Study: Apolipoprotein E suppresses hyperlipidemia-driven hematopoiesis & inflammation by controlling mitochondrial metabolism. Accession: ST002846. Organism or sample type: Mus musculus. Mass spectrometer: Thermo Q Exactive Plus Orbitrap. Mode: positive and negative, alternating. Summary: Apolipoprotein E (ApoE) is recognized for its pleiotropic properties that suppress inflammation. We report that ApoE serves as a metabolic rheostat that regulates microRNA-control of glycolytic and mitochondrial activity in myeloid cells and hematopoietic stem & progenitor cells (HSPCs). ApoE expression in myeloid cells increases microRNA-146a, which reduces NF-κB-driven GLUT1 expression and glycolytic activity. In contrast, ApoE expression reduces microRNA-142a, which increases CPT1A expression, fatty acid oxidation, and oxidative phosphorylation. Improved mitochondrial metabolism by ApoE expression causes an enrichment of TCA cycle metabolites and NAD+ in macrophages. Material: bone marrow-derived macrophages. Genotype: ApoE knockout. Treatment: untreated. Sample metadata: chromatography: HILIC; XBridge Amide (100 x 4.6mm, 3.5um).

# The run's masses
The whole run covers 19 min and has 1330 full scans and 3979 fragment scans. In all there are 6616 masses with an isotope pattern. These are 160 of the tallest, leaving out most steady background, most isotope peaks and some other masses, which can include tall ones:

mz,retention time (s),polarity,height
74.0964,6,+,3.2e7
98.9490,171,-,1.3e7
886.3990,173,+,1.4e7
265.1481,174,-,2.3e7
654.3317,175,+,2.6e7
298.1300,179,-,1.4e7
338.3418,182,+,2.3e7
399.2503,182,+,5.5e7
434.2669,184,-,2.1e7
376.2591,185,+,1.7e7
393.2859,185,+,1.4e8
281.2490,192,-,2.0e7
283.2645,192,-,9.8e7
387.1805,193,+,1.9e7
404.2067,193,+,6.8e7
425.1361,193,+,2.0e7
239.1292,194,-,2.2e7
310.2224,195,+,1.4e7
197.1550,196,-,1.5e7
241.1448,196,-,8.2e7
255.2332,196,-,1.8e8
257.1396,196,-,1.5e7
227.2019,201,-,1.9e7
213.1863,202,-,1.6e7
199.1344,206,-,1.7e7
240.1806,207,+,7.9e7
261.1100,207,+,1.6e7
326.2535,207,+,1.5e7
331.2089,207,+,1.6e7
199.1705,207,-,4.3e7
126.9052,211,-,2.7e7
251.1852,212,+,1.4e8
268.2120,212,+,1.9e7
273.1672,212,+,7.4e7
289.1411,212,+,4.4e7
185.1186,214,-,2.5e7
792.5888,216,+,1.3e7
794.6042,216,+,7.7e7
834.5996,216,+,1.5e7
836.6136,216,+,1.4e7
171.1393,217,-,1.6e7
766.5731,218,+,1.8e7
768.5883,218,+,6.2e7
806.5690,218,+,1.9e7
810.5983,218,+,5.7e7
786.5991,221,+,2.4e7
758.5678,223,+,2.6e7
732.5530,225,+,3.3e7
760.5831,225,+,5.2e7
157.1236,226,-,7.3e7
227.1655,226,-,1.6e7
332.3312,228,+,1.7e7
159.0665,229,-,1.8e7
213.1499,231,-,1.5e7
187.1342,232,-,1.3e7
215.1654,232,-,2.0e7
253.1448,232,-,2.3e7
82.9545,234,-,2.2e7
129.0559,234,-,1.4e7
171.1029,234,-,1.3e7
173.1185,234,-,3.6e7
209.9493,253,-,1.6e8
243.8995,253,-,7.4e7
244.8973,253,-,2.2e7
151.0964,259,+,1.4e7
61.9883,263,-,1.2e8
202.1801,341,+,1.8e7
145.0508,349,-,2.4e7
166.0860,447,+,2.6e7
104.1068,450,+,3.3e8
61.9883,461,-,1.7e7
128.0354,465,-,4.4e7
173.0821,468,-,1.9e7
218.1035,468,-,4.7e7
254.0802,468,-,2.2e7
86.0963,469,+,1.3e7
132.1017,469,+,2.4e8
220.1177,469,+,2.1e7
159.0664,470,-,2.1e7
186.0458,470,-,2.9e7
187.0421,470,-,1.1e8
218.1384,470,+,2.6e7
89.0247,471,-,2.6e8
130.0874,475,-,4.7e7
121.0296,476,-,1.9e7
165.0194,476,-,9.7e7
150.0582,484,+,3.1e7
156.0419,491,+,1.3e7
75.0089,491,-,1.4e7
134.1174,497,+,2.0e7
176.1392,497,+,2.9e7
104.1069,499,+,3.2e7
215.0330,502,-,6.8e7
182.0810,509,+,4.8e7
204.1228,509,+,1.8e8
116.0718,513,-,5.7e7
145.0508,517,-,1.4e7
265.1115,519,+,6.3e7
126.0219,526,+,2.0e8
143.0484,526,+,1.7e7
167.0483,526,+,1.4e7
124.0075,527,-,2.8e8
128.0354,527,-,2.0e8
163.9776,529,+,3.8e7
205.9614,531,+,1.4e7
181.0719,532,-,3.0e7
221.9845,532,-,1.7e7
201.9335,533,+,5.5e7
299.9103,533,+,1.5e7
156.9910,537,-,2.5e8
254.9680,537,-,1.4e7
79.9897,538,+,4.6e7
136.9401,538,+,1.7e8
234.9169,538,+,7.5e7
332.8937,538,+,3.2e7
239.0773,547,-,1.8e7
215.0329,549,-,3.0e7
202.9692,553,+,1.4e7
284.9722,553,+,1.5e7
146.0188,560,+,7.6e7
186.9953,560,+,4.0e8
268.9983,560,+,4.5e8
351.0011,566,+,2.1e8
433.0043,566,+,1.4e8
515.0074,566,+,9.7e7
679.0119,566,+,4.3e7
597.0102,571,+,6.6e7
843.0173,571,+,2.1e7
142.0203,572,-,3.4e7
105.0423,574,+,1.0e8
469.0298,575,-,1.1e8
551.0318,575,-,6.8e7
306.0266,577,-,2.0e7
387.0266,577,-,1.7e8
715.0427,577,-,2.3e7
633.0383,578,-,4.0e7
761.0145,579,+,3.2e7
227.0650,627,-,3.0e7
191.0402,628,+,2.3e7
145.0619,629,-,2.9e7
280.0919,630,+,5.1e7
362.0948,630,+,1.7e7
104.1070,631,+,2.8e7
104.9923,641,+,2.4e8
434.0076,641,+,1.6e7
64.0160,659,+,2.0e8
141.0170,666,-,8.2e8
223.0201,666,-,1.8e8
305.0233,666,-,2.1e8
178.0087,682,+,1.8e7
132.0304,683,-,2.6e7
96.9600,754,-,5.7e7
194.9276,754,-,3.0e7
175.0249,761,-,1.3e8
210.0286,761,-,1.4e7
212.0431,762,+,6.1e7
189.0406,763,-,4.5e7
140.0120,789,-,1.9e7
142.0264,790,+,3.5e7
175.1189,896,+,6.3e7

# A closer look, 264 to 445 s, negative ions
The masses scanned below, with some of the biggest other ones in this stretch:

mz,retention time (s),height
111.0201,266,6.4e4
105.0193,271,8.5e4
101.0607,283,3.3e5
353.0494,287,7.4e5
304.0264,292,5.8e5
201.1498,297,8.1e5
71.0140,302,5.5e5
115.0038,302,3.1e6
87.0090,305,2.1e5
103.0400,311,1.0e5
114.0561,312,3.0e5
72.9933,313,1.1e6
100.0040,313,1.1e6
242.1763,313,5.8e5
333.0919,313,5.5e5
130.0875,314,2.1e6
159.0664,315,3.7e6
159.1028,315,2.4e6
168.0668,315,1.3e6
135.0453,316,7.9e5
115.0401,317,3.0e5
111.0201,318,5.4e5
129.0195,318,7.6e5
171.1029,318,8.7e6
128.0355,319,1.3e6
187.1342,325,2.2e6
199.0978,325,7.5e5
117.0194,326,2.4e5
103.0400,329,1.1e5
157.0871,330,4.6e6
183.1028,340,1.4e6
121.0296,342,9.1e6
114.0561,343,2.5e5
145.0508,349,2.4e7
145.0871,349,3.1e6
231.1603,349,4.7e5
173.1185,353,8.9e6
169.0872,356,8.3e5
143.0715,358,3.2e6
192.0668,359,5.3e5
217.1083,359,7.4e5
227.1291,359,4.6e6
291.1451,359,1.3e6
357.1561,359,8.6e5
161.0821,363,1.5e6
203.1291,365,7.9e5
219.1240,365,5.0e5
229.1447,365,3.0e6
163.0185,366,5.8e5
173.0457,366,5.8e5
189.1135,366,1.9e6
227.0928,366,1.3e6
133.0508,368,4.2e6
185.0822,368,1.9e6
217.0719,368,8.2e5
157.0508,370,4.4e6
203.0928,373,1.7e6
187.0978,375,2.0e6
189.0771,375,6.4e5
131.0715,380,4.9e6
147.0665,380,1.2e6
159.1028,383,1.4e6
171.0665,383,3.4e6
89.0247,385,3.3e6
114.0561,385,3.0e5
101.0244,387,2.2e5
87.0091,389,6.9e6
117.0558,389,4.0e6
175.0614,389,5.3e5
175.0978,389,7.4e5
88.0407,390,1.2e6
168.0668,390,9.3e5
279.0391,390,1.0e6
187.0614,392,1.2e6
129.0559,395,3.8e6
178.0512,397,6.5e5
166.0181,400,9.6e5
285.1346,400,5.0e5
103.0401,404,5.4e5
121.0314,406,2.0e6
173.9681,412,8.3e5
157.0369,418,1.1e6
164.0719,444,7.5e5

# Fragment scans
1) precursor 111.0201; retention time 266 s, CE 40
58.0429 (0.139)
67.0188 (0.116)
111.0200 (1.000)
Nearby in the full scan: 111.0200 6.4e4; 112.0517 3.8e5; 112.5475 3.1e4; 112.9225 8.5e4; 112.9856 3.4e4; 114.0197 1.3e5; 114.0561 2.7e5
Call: The ion is C4H3N2O2-. This scan alone may not settle the call.

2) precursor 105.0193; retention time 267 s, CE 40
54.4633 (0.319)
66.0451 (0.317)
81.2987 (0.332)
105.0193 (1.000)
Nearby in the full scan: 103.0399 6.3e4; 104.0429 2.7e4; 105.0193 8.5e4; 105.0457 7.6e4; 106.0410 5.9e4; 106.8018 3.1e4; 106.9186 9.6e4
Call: The ion is C3H5O4-. This scan alone may not settle the call.

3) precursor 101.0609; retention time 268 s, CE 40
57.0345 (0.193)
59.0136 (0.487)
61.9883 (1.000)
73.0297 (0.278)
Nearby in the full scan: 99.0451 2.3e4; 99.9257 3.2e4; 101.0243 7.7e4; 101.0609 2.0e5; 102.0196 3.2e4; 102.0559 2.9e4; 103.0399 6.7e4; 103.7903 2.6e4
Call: The ion is C5H9O2-. Some main peaks are unassigned, so the spectrum may be mixed.

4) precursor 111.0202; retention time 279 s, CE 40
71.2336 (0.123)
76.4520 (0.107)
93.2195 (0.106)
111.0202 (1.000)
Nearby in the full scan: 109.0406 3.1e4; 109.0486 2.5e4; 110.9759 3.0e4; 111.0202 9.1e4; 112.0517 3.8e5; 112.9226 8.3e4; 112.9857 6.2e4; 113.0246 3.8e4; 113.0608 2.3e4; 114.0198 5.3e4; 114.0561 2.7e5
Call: Best ion formula, uncertain: C4H3N2O2-. This scan alone may not settle the call.

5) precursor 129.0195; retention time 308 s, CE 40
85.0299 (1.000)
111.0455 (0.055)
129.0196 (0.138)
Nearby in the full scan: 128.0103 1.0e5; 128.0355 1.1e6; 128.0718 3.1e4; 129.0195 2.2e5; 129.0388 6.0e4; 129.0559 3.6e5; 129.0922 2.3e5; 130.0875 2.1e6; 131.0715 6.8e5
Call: C5H5O4-; most likely C5H6O4 as [M-H]-. No structure assigned.
Annotated peaks:
  85.0299 C4H5O2- loss of CO2
  129.0196 precursor
Possible structures for C5H6O4 [M-H]- (probability):
  0.20 Itaconic acid, C=C(CC(=O)O)C(=O)O
  0.04 3-hydroxy-4-oxopent-2-enoic acid, CC(=O)C(O)=CC(=O)O
  0.76 none of these

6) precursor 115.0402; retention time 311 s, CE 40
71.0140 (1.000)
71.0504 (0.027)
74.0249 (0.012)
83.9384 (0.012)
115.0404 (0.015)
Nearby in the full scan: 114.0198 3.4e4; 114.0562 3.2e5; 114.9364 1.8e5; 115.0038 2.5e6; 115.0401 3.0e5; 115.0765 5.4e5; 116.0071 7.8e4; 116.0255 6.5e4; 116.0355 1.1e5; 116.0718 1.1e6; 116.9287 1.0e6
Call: The ion is C5H7O3-.
Annotated peaks:
  71.0140 C3H3O2- loss of C2H4O
  115.0404 precursor

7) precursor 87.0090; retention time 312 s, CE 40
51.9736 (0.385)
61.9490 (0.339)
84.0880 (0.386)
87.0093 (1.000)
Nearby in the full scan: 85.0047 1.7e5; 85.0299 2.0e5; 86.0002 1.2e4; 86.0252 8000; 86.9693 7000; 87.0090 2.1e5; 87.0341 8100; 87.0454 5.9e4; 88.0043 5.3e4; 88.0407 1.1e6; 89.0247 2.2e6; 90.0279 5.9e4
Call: Best ion formula, uncertain: C3H3O3-.

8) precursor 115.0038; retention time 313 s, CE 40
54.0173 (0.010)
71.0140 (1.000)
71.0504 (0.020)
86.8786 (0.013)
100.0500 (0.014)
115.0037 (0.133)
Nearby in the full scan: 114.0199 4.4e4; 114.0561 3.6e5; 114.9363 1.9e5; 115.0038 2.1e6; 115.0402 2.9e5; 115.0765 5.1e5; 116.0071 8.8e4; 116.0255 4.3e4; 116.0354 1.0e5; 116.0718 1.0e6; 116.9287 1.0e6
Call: C4H3O4-; most likely C4H4O4 as [M-H]-. No structure assigned.
Annotated peaks:
  71.0140 C3H3O2- loss of CO2
  115.0037 precursor
Possible structures for C4H4O4 [M-H]- (probability):
  0.22 Fumaric acid, O=C(O)C=CC(=O)O
  0.06 3-hydroxy-4-oxobut-2-enoic acid, O=CC(O)=CC(=O)O
  0.03 2-methyl-3-oxooxirane-2-carboxylic acid, CC1(C(=O)O)OC1=O
  0.69 none of these

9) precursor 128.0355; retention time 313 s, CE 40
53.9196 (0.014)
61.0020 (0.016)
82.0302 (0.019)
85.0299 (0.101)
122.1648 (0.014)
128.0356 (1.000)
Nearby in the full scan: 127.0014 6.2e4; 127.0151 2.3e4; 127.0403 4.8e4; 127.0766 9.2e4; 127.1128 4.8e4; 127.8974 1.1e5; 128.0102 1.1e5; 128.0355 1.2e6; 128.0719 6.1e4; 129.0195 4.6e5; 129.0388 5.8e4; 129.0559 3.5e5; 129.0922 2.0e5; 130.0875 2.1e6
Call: The ion is C5H6NO3-.
Annotated peaks:
  82.0302 C4H4NO- loss of CH2O2
  85.0299 C4H5O2- loss of HNCO
  128.0356 precursor

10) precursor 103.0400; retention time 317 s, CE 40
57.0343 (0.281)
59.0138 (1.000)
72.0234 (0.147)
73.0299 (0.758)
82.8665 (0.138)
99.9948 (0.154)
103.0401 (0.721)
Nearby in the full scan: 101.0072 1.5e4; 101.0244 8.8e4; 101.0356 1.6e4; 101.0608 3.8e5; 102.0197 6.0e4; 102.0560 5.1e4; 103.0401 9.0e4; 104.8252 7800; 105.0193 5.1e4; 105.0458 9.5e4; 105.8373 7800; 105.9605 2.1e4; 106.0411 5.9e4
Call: The ion is C4H7O3-.
Annotated peaks:
  57.0343 C3H5O- loss of CH2O2
  59.0138 C2H3O2- loss of C2H4O
  73.0299 C3H5O2- loss of CH2O
  103.0401 precursor

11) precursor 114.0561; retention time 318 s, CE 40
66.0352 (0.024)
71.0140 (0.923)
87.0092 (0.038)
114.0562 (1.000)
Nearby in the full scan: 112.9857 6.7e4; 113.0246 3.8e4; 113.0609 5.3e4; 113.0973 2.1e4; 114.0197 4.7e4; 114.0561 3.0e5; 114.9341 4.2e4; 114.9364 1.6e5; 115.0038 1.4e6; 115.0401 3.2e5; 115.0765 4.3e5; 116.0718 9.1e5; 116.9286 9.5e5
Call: C5H8NO2-; most likely C5H9NO2 as [M-H]-. No structure assigned.
Annotated peaks:
  71.0140 C3H3O2- loss of C2H5N
  114.0562 precursor
Possible structures for C5H9NO2 [M-H]- (probability):
  0.12 3-aminocyclobutane-1-carboxylic acid, NC1CC(C(=O)O)C1
  0.05 4-methylazetidine-2-carboxylic acid, CC1CC(C(=O)O)N1
  0.04 1-methylazetidine-2-carboxylic acid, CN1CCC1C(=O)O
  0.04 2-aminocyclobutane-1-carboxylic acid, NC1CCC1C(=O)O
  0.75 none of these

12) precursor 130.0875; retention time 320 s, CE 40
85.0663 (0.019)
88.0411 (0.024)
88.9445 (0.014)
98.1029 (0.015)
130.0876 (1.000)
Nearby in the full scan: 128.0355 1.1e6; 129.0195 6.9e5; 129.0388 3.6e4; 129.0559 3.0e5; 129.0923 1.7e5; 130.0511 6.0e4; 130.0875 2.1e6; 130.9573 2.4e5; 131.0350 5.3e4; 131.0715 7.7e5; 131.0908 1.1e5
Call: The ion is C6H12NO2-.
Annotated peaks:
  85.0663 C5H9O- loss of CH3NO
  88.0411 C3H6NO2- loss of C3H6
  130.0876 precursor

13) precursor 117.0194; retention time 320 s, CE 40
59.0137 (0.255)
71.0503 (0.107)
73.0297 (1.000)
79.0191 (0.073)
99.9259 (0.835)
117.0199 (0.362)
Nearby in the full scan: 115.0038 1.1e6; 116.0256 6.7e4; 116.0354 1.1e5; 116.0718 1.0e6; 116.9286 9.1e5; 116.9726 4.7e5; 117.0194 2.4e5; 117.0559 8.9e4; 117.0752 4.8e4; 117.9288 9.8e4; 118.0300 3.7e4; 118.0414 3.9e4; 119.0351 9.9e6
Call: The ion is C4H5O4-. This scan alone may not settle the call. The spectrum may be mixed.
Annotated peaks:
  59.0137 C2H3O2- loss of C2H2O2
  73.0297 C3H5O2- loss of CO2
  117.0199 precursor

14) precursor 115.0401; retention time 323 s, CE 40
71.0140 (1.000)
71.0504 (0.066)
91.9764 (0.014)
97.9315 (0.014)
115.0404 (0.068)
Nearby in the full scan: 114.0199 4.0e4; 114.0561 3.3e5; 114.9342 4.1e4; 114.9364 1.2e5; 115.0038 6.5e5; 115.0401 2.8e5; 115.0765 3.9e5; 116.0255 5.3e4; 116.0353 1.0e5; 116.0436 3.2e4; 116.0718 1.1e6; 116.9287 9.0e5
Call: The ion is C5H7O3-.
Annotated peaks:
  71.0140 C3H3O2- loss of C2H4O
  71.0504 C4H7O- loss of CO2
  115.0404 precursor

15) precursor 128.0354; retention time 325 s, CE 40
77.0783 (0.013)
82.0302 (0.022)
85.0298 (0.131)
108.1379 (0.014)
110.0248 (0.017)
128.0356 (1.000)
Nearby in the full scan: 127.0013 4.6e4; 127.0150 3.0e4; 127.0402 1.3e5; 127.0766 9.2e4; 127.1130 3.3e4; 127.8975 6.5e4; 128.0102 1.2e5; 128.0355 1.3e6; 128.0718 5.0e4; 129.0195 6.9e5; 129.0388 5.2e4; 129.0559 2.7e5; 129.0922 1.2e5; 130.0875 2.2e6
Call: The ion is C5H6NO3-.
Annotated peaks:
  82.0302 C4H4NO- loss of CH2O2
  85.0298 C4H5O2- loss of HNCO
  110.0248 C5H4NO2- loss of H2O
  128.0356 precursor

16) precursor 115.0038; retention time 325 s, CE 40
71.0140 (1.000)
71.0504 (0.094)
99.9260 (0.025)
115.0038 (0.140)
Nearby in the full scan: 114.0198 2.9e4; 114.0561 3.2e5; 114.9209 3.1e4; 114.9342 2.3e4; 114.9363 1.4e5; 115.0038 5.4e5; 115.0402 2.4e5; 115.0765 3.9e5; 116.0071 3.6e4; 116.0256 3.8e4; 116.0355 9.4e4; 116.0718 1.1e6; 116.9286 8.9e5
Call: C4H3O4-; most likely C4H4O4 as [M-H]-. No structure assigned.
Annotated peaks:
  71.0140 C3H3O2- loss of CO2
  115.0038 precursor
Possible structures for C4H4O4 [M-H]- (probability):
  0.16 Fumaric acid, O=C(O)C=CC(=O)O
  0.07 3-hydroxy-4-oxobut-2-enoic acid, O=CC(O)=CC(=O)O
  0.03 2-oxooxetane-3-carboxylic acid, O=C(O)C1COC1=O
  0.74 none of these

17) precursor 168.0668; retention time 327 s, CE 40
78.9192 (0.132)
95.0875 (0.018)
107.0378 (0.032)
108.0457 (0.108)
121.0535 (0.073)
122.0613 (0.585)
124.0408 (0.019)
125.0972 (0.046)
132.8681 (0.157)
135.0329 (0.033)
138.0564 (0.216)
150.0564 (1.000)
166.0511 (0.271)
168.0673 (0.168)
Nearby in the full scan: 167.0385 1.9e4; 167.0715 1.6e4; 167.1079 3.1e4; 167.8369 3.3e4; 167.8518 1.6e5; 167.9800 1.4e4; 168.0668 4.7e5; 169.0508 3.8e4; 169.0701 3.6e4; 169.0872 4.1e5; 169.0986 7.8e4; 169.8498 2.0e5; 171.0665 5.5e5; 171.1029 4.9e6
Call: [M-H]-, C8H11NO3, Cc1ncc(CO)c(CO)c1O, pyridoxine [level 2].
Annotated peaks:
  108.0457 C6H6NO- loss of C2H4O2
  122.0613 C7H8NO- loss of CH2O2
  138.0564 C7H8NO2- loss of CH2O
  150.0564 C8H8NO2- loss of H2O
  168.0673 precursor

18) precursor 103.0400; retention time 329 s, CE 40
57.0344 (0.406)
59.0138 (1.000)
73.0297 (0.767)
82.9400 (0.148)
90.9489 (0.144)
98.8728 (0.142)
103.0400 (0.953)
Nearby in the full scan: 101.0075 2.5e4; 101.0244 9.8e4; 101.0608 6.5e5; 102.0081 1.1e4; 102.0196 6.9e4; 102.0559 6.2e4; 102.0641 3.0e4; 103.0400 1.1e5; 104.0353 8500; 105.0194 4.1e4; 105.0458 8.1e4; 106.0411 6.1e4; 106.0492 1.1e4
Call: The ion is C4H7O3-.
Annotated peaks:
  57.0344 C3H5O- loss of CH2O2
  59.0138 C2H3O2- loss of C2H4O
  73.0297 C3H5O2- loss of CH2O
  103.0400 precursor

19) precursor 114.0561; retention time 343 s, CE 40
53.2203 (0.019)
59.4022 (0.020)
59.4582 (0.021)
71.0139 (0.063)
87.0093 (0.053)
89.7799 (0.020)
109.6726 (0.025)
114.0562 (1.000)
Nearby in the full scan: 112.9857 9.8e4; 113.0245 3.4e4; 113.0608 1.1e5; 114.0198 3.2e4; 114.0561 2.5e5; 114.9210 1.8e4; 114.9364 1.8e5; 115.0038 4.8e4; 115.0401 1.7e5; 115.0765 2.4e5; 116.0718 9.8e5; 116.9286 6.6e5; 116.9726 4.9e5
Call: The ion is C5H8NO2-. This scan alone may not settle the call.

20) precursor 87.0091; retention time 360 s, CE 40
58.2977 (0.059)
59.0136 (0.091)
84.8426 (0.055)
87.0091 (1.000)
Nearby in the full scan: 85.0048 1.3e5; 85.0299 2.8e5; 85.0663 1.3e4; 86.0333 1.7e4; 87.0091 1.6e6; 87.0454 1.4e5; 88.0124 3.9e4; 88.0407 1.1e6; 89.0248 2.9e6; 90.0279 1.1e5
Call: Best ion formula, uncertain: C3H3O3-. May be an in-source fragment.

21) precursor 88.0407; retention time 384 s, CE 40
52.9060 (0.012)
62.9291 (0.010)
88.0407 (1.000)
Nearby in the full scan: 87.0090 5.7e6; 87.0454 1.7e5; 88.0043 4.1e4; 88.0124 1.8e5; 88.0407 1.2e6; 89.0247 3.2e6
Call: Best ion formula, uncertain: C3H6NO2-. This scan alone may not settle the call.

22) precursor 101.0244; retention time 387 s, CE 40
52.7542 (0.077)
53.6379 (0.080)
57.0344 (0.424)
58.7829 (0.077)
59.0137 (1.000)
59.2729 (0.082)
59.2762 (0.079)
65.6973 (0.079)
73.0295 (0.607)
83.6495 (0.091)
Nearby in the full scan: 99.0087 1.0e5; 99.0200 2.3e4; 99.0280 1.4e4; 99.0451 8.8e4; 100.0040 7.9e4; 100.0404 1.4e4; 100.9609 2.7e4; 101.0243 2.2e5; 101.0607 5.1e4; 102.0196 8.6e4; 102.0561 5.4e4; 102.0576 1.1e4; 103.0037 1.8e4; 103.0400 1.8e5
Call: The ion is C4H5O3-.
Annotated peaks:
  57.0344 C3H5O- loss of CO2
  59.0137 C2H3O2- loss of C2H2O
  73.0295 C3H5O2- loss of CO

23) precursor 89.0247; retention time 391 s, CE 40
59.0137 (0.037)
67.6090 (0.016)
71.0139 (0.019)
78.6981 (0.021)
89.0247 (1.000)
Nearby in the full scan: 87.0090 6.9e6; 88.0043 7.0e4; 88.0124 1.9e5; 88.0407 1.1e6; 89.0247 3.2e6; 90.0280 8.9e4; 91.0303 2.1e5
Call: Tentatively Glyceraldehyde, O=CC(O)CO or a related isomer (C3H6O3, [M-H]-).
Annotated peaks:
  59.0137 C2H3O2- loss of CH2O
  71.0139 C3H3O2- loss of H2O
  89.0247 precursor

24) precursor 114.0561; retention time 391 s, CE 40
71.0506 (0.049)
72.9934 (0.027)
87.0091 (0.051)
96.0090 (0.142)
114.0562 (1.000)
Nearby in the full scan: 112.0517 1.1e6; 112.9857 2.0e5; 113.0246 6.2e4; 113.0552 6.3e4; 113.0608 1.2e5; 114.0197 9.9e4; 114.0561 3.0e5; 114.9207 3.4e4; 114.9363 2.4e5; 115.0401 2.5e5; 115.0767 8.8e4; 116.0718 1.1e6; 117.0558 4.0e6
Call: Best ion formula, uncertain: C5H8NO2-.

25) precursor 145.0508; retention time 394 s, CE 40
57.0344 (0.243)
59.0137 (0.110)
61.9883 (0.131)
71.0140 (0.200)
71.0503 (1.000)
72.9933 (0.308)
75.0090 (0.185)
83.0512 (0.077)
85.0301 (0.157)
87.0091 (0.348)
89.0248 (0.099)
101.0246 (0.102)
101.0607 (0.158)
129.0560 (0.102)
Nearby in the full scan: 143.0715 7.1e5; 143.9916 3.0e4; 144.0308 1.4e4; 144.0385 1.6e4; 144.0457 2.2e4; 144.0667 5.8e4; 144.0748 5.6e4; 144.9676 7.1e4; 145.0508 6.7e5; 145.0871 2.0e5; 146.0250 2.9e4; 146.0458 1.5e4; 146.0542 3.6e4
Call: The ion is C6H9O4-.
Annotated peaks:
  57.0344 C3H5O- loss of C3H4O3
  59.0137 C2H3O2- loss of C4H6O2
  71.0140 C3H3O2- loss of C3H6O2
  71.0503 C4H7O- loss of C2H2O3
  72.9933 C2HO3- loss of C4H8O
  75.0090 C2H3O3- loss of C4H6O
  83.0512 C5H7O- loss of CH2O3
  85.0301 C4H5O2- loss of C2H4O2
  87.0091 C3H3O3- loss of C3H6O
  89.0248 C3H5O3- loss of C3H4O
  101.0246 C4H5O3- loss of C2H4O
  101.0607 C5H9O2- loss of CO2

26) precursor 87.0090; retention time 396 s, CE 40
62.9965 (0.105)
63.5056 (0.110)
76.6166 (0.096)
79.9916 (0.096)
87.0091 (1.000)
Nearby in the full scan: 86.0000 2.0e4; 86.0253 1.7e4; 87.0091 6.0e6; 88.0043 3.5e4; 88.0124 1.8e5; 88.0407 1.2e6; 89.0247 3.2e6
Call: Best ion formula, uncertain: C3H3O3-. This scan alone may not settle the call.

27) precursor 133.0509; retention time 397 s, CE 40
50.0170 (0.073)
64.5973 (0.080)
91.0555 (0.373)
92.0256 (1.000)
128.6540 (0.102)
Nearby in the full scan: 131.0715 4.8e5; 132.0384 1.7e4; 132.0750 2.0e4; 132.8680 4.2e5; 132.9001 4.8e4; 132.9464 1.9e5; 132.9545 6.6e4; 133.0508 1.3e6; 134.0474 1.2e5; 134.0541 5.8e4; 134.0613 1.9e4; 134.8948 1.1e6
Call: Best ion formula, uncertain: C5H9O4-. Some main peaks are unassigned, so the spectrum may be mixed.

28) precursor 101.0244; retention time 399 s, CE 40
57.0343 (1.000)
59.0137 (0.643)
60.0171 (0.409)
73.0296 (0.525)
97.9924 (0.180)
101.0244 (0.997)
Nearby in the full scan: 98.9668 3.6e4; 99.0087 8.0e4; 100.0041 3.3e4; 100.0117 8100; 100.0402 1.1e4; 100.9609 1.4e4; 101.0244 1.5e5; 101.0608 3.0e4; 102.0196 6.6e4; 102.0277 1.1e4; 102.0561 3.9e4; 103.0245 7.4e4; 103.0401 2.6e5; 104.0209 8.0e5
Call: The ion is C4H5O3-.
Annotated peaks:
  57.0343 C3H5O- loss of CO2
  59.0137 C2H3O2- loss of C2H2O
  73.0296 C3H5O2- loss of CO
  101.0244 precursor

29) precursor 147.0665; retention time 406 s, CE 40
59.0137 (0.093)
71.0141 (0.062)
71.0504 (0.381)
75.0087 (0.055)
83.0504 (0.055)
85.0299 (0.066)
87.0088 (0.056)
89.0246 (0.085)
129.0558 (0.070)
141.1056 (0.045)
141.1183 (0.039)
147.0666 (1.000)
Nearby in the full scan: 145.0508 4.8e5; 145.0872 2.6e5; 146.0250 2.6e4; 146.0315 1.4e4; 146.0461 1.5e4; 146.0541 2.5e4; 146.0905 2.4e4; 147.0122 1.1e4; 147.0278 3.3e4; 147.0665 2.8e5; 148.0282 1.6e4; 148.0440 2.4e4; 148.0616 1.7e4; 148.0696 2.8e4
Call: [M-H]- of C6H12O4; best candidate, uncertain: Mevalonate, CC(O)(CCO)CC(=O)O.
Annotated peaks:
  59.0137 C2H3O2- loss of C4H8O2
  71.0141 C3H3O2- loss of C3H8O2
  71.0504 C4H7O- loss of C2H4O3
  75.0087 C2H3O3- loss of C4H8O
  83.0504 C5H7O- loss of CH2O2 + H2O
  85.0299 C4H5O2- loss of C2H6O2
  87.0088 C3H3O3- loss of C3H8O
  89.0246 C3H5O3- loss of C3H6O
  129.0558 C6H9O3- loss of H2O
  147.0666 precursor
Possible structures for C6H12O4 [M-H]- (probability):
  0.64 Mevalonate, CC(O)(CCO)CC(=O)O
  0.36 none of these

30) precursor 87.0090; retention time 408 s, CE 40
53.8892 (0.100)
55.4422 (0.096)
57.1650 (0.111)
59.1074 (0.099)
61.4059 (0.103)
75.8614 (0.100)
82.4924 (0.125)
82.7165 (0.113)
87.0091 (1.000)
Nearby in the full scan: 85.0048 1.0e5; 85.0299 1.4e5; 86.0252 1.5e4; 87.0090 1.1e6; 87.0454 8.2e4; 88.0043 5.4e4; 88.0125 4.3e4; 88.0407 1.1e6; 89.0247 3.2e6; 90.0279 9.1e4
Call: Best ion formula, uncertain: C3H3O3-. This scan alone may not settle the call.

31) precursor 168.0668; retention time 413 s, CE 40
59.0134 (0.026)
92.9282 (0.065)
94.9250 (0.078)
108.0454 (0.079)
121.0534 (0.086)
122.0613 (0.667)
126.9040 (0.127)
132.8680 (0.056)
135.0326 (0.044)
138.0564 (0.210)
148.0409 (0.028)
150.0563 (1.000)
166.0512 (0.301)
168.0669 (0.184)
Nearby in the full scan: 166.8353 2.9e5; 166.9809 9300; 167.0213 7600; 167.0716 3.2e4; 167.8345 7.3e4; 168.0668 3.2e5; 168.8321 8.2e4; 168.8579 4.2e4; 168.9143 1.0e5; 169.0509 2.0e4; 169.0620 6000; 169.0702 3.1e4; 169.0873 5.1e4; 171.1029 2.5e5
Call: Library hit: pyridoxine; C8H11NO3; [M-H]-; c1(CO)cnc(C)c(O)c1CO.
Annotated peaks:
  108.0454 C6H6NO- loss of C2H4O2
  122.0613 C7H8NO- loss of CH2O2
  138.0564 C7H8NO2- loss of CH2O
  150.0563 C8H8NO2- loss of H2O
  168.0669 precursor

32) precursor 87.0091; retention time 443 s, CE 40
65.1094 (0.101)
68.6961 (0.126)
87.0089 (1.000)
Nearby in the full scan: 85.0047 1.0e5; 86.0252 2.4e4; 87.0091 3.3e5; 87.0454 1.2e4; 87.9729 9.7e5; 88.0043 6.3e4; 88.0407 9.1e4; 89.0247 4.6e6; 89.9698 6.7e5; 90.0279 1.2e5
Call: Best ion formula, uncertain: C3H3O3-. This scan alone may not settle the call.

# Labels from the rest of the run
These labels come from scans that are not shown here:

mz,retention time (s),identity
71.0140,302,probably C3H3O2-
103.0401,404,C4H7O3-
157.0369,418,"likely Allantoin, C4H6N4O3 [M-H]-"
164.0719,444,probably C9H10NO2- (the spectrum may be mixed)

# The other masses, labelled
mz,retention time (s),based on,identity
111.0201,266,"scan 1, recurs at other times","probably C4H3N2O2- (perhaps background, or a peak's tail)"
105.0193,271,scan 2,probably C3H5O4-
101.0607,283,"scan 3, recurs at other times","probably C5H9O2- (the spectrum may be mixed) (perhaps background, or a peak's tail)"
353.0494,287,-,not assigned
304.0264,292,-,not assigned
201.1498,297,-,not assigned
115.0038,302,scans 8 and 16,probably C4H4O4 [M-H]-
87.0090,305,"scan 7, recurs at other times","tentatively C3H3O3- (perhaps background, or a peak's tail)"
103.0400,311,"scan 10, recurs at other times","C4H7O3- (perhaps background, or a peak's tail)"
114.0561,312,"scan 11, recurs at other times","probably C5H9NO2 [M-H]- (perhaps background, or a peak's tail)"
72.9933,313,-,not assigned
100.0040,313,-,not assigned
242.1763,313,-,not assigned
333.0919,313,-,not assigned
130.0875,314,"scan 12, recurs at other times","C6H12NO2- (perhaps background, or a peak's tail)"
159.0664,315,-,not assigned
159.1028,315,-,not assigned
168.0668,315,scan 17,"putatively pyridoxine, C8H11NO3 [M-H]-"
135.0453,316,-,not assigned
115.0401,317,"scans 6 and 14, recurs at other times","C5H7O3- (perhaps background, or a peak's tail)"
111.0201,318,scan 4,tentatively C4H3N2O2-
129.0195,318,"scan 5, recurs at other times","probably C5H6O4 [M-H]- (perhaps background, or a peak's tail)"
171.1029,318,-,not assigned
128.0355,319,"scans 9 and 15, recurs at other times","C5H6NO3- (perhaps background, or a peak's tail)"
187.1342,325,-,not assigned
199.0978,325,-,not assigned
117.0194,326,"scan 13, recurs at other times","probably C4H5O4- (the spectrum may be mixed) (perhaps background, or a peak's tail)"
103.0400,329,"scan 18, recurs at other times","C4H7O3- (perhaps background, or a peak's tail)"
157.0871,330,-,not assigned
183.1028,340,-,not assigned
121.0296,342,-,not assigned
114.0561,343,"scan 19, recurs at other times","probably C5H8NO2- (perhaps background, or a peak's tail)"
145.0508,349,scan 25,C6H9O4-
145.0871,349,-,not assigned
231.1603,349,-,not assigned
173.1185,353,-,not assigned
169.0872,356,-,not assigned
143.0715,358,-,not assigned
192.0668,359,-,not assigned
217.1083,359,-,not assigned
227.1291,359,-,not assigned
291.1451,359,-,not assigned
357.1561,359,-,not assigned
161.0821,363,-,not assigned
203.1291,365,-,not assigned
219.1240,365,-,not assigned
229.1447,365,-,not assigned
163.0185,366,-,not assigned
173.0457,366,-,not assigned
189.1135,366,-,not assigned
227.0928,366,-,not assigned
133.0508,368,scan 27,tentatively C5H9O4- (the spectrum may be mixed)
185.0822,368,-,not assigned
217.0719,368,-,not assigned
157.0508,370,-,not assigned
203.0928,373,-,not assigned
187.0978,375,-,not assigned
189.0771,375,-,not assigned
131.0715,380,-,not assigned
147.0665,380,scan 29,"tentatively Mevalonate, C6H12O4 [M-H]-"
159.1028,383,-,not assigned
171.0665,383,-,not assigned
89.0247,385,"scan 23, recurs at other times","tentatively Glyceraldehyde or an isomer, C3H6O3 [M-H]- (perhaps background, or a peak's tail)"
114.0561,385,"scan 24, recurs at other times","tentatively C5H8NO2- (perhaps background, or a peak's tail)"
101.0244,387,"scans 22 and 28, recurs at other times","C4H5O3- (perhaps background, or a peak's tail)"
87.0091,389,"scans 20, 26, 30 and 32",tentatively C3H3O3-
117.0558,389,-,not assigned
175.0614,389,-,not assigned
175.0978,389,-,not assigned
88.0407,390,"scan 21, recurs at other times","tentatively C3H6NO2- (perhaps background, or a peak's tail)"
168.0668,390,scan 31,"putatively pyridoxine, C8H11NO3 [M-H]-"
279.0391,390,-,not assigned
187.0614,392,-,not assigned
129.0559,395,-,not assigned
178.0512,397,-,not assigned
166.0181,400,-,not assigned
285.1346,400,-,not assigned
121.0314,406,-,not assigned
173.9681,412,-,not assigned